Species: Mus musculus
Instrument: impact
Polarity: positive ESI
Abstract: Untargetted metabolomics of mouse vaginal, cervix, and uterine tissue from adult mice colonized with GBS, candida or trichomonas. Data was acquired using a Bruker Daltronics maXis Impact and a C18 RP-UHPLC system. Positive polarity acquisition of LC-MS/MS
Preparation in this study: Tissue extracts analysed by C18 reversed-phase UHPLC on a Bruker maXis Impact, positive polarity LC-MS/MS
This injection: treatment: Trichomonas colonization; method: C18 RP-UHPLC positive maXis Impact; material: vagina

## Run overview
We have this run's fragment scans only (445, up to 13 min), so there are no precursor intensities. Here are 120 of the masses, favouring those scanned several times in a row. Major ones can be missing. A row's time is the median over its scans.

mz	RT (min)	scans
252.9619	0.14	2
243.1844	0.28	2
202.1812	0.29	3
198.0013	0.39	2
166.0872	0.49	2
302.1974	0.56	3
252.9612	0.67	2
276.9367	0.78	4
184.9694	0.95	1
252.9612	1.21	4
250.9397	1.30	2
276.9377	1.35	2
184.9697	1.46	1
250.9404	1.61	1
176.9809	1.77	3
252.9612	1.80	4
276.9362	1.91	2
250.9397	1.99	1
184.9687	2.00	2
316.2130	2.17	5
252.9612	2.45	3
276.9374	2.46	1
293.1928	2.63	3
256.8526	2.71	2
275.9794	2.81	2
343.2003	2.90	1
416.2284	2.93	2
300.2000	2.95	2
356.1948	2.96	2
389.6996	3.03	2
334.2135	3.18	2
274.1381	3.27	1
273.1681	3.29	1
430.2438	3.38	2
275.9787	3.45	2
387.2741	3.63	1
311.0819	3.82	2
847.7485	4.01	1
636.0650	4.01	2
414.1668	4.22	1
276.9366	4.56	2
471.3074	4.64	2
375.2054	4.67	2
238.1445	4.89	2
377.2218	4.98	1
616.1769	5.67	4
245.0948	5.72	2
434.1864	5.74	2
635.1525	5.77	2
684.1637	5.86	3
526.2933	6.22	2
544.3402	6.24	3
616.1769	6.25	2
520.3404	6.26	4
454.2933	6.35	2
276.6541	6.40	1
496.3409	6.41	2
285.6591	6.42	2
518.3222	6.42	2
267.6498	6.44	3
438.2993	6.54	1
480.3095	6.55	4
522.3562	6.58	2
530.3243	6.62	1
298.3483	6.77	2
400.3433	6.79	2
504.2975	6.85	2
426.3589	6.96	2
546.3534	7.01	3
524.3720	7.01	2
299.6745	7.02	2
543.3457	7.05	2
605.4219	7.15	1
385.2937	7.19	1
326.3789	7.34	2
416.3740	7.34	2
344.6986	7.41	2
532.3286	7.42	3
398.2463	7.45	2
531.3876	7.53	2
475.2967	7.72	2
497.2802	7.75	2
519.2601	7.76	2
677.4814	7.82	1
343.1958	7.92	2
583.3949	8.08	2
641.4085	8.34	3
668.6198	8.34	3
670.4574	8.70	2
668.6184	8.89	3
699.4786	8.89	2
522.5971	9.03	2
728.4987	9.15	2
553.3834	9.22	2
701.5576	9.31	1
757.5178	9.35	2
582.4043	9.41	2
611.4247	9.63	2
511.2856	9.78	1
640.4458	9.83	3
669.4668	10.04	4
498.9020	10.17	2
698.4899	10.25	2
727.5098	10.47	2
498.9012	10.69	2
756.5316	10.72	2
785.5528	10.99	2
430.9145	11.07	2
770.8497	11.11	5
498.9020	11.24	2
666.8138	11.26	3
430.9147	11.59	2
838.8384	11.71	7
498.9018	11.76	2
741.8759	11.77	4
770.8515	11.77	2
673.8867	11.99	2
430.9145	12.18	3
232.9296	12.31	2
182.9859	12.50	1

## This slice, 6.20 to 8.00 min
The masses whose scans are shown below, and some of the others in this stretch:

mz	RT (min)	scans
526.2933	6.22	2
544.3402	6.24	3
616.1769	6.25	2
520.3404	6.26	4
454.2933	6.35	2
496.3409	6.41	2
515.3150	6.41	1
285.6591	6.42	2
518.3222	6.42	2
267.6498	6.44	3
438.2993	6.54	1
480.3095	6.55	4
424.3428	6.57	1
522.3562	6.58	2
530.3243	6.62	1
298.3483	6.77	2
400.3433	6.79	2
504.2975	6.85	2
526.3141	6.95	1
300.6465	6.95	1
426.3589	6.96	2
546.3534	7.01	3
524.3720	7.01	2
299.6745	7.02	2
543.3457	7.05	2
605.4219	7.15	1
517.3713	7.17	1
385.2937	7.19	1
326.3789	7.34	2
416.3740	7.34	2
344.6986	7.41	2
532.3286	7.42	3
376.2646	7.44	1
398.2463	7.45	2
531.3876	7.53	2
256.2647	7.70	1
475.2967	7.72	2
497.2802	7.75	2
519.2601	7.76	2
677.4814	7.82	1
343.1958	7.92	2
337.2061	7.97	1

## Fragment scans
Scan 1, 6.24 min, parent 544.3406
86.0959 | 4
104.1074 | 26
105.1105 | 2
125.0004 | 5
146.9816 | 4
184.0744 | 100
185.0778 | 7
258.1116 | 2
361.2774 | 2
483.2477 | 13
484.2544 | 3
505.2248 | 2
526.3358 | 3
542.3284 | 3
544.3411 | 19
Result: Likely the lipid LPC 20:4 (C28H50NO7P, [M+H]+).
Peak assignments:
- m/z 104.1074 C5H14NO+
- m/z 125.0004 C2H6O4P+
- m/z 184.0744 C5H15NO4P+
- m/z 544.3411 C28H51NO7P+ (precursor)

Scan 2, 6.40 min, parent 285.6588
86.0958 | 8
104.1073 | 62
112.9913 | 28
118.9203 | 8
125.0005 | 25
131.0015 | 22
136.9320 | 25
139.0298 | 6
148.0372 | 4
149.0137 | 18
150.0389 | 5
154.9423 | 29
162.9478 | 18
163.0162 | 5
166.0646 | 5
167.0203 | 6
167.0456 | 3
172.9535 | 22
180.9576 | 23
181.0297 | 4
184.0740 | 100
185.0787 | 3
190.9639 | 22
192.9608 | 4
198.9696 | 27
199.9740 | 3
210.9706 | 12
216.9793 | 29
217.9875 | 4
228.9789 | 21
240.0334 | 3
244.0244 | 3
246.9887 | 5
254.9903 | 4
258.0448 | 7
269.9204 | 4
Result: Likely inorganic or metal-containing ion. A better scan would help confirm this.

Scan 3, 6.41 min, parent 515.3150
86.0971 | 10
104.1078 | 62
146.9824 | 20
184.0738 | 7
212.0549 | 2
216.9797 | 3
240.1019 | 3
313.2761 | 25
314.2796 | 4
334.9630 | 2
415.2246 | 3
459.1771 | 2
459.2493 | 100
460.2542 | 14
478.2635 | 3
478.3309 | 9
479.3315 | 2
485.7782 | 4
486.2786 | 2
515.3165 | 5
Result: Small ions: 104.1078 C5H14NO+, 86.0971 C5H12N+. Commonly read as 104.1078 (choline), though other structures fit. No confident formula. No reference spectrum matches.

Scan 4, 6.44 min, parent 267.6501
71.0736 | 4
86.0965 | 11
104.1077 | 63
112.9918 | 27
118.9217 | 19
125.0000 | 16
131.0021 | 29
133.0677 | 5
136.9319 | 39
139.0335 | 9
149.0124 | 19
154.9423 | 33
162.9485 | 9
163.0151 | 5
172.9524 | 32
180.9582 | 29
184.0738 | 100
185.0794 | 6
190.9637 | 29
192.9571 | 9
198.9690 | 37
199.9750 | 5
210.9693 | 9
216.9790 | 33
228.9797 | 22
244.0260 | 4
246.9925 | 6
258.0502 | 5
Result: No confident formula. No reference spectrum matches.

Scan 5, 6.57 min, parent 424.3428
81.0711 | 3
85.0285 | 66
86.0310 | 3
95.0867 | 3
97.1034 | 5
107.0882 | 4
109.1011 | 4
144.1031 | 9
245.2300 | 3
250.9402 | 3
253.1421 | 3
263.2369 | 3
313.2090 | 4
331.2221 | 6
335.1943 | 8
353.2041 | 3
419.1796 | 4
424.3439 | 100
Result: Composition C25H46NO4+; not identified further. A better scan would help confirm this.
Peak assignments:
- m/z 81.0711 C6H9+
- m/z 85.0285 C4H5O2+
- m/z 95.0867 C7H11+
- m/z 109.1011 C8H13+
- m/z 144.1031 C7H14NO2+
- m/z 263.2369 C18H31O+
- m/z 424.3439 C25H46NO4+ (precursor)

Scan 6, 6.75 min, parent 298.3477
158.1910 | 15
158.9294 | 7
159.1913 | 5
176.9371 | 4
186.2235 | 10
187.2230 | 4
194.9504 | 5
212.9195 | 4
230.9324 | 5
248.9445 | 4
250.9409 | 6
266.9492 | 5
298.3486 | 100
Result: Tentative composition C20H44N+.

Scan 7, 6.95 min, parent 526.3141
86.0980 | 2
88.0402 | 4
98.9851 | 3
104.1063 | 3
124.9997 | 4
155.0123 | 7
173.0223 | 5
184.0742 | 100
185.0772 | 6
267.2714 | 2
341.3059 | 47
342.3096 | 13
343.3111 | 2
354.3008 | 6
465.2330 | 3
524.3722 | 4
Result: Tentatively the lipid LPS 18:0 (C24H48NO9P, [M+H]+).
Peak assignments:
- m/z 88.0402 C3H6NO2+
- m/z 124.9997 C2H6O4P+
- m/z 173.0223 C3H10O6P+
- m/z 184.0742 C5H15NO4P+
- m/z 341.3059 C21H41O3+
- m/z 354.3008 C21H40NO3+

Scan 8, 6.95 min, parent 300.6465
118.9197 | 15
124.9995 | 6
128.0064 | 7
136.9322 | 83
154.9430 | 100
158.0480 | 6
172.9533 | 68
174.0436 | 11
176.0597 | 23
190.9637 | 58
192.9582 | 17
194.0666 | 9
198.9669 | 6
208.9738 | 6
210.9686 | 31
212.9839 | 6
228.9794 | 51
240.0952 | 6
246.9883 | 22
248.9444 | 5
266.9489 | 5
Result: Likely inorganic or metal-containing ion.

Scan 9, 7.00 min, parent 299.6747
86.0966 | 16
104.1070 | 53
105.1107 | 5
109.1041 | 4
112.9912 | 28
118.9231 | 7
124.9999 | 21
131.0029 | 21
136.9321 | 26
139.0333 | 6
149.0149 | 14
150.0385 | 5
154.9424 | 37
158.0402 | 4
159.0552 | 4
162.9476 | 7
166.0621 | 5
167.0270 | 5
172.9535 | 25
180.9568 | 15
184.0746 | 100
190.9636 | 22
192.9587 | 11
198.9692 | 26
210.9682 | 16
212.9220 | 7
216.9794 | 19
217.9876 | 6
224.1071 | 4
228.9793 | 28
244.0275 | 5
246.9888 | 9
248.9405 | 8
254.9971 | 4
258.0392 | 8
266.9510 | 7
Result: Small ions: 86.0966 C5H12N+. No confident formula. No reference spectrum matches.

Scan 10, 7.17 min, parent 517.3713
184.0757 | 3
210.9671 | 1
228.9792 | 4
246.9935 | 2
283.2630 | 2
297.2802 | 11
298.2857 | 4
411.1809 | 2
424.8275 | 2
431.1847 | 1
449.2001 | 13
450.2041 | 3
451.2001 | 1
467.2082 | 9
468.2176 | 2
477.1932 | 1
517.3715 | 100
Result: Tentative composition C26H54NaO8+. This ion alone may not settle the call.

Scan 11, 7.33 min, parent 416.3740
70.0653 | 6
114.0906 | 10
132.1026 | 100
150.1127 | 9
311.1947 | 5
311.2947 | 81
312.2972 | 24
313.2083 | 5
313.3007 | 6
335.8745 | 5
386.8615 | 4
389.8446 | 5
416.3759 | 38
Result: [M+H]+ of C24H49NO4; a weak lead is CCCCCCCCCCCCCCCCCC(=O)OCCN(CCO)CCO or something close to it. Likely class: Fatty Acyls.
Peak assignments:
- m/z 70.0653 C4H8N+
- m/z 132.1026 C6H14NO2+
- m/z 150.1127 C6H16NO3+
- m/z 311.2947 C20H39O2+
- m/z 416.3759 C24H50NO4+ (precursor)

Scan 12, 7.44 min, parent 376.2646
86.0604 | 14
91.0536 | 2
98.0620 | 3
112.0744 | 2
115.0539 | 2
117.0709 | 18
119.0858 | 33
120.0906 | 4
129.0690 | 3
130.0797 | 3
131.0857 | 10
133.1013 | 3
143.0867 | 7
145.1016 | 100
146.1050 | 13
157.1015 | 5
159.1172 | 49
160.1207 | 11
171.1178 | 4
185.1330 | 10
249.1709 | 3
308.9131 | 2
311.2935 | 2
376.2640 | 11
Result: C26H34NO+; most likely C26H33NO as [M+H]+. No structure assigned.
Peak assignments:
- m/z 86.0604 C4H8NO+
- m/z 117.0709 C9H9+
- m/z 119.0858 C9H11+
- m/z 131.0857 C10H11+
- m/z 143.0867 C11H11+
- m/z 145.1016 C11H13+
- m/z 157.1015 C12H13+
- m/z 159.1172 C12H15+
- m/z 171.1178 C13H15+
- m/z 185.1330 C14H17+
- m/z 376.2640 C26H34NO+ (precursor)

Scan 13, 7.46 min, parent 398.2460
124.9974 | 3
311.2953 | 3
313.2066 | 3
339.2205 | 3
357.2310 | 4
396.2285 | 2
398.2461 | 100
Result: Elutes with scan 12, and the two masses fit one molecule, C26H33NO, as [M+H]+ there and [M+Na]+ here. That would make the ion C26H33NNaO+.

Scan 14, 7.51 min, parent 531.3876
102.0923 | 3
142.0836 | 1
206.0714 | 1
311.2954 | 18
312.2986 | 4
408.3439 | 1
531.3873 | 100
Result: C27H56NaO8+; most likely C27H56O8 as [M+Na]+. No structure assigned. Likely class: Organooxygen compounds. This ion alone may not settle the call.
Peak assignments:
- m/z 311.2954 C20H39O2+
- m/z 531.3873 C27H56NaO8+ (precursor)

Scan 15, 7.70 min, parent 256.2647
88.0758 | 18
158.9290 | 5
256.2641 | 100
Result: Composition C16H34NO+; not identified further. A better scan would help confirm this.
Peak assignments:
- m/z 88.0758 C4H10NO+
- m/z 256.2641 C16H34NO+ (precursor)
Possible structures for C16H33NO [M+H]+ (probability):
- Palmitamide, CCCCCCCCCCCCCCCC(N)=O 28%
- N-tetradecylacetamide, CCCCCCCCCCCCCCNC(C)=O 9%
- amylamine-C11:0, CCCCCCCCCCC(=O)NCCCCC 4%
- N-dodecylbutanamide, CCCCCCCCCCCCNC(=O)CCC 3%
- N-methylpentadecanamide, CCCCCCCCCCCCCCC(=O)NC 3%
- something else 53%

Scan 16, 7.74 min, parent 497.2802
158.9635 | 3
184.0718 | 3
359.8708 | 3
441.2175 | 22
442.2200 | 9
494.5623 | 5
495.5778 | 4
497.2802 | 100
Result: Tentatively Cc1c(C)c(S(=O)(=O)NC(N)=NCCCC(N)C(=O)OC(C)(C)C)c(C)c2c1OC(C)(C)CC2 (C24H40N4O5S, [M+H]+). A better scan would help confirm this.
Peak assignments:
- m/z 158.9635 C4HNO4S+•
- m/z 184.0718 C7H10N3O3+
- m/z 441.2175 C20H33N4O5S+ (loss of C4H8)
- m/z 497.2802 C24H41N4O5S+ (precursor)
Possible structures for C24H40N4O5S [M+H]+ (probability):
- Cc1c(C)c(S(=O)(=O)NC(N)=NCCCC(N)C(=O)OC(C)(C)C)c(C)c2c1OC(C)(C)CC2 53%
- something else 47%

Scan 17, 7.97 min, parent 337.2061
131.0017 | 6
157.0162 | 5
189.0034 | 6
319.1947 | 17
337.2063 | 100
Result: Tentative composition C19H30ClN2O+. A better scan would help confirm this.
Peak assignments:
- m/z 131.0017 C4H4ClN2O+
- m/z 157.0162 C6H6ClN2O+
- m/z 319.1947 C19H28ClN2+ (loss of H2O)
- m/z 337.2063 C19H30ClN2O+ (precursor)
Possible structures for C19H29ClN2O [M+H]+ (probability):
- CN1CCN(CC(c2cccc(Cl)c2)C2(O)CCCCC2)CC1 33%
- something else 67%

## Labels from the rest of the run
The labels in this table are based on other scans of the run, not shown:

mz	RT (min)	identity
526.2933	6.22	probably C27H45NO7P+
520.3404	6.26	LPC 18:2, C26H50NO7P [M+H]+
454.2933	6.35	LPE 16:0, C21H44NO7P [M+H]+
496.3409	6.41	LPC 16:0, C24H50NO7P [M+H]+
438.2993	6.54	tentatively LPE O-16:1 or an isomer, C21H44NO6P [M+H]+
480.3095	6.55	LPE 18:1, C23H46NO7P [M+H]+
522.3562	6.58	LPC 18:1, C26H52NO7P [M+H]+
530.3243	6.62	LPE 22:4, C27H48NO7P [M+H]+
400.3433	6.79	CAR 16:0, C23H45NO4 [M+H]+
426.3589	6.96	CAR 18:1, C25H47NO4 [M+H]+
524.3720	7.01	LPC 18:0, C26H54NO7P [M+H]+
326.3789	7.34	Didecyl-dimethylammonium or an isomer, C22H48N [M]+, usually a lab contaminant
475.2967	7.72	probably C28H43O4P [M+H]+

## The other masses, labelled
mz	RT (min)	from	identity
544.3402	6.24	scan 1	likely LPC 20:4, C28H50NO7P [M+H]+
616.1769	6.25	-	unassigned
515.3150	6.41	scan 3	unassigned
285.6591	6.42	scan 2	probably an inorganic or metal-containing ion
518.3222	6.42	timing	probably [M+Na]+ of the molecule that gives 496.3409 (LPC 16:0)
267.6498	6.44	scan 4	unassigned
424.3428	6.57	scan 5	probably C25H46NO4+
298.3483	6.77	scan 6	tentatively C20H44N+
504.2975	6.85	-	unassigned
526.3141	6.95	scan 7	tentatively LPS 18:0, C24H48NO9P [M+H]+
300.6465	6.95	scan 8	probably an inorganic or metal-containing ion
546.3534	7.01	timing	probably [M+Na]+ of the molecule that gives 524.3720 (LPC 18:0)
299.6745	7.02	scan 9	unassigned
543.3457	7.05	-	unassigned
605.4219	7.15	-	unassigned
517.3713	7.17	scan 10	tentatively C26H54NaO8+
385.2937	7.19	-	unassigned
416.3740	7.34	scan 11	tentatively CCCCCCCCCCCCCCCCCC(=O)OCCN(CCO)CCO or an isomer, C24H49NO4 [M+H]+, usually a lab contaminant
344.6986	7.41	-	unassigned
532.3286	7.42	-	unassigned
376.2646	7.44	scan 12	probably C26H33NO [M+H]+
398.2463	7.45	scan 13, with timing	probably [M+Na]+ of the molecule that gives 376.2646 (C26H33NO)
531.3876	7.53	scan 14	probably C27H56O8 [M+Na]+
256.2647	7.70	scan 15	probably C16H34NO+
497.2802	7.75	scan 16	tentatively Cc1c(C)c(S(=O)(=O)NC(N)=NCCCC(N)C(=O)OC(C)(C)C)c(C)c2c1OC(C)(C)CC2, C24H40N4O5S [M+H]+
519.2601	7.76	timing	probably [M+Na]+ of the molecule that gives 497.2802 (C24H40N4O5S)
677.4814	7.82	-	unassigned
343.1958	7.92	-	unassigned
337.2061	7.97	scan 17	tentatively C19H30ClN2O+

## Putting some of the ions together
- At 6.41 min, 2 masses probably come from one molecule, LPC 16:0 (C24H50NO7P): 496.3409 [M+H]+ and 518.3222 [M+Na]+.
- At 7.01 min, 2 masses probably come from one molecule, LPC 18:0 (C26H54NO7P): 524.3720 [M+H]+ and 546.3534 [M+Na]+.
- At 7.44 min, 2 masses probably come from one molecule, C26H33NO: 376.2646 [M+H]+ and 398.2463 [M+Na]+.
- At 7.75 min, 2 masses probably come from one molecule, tentatively Cc1c(C)c(S(=O)(=O)NC(N)=NCCCC(N)C(=O)OC(C)(C)C)c(C)c2c1OC(C)(C)CC2 (C24H40N4O5S): 497.2802 [M+H]+ and 519.2601 [M+Na]+.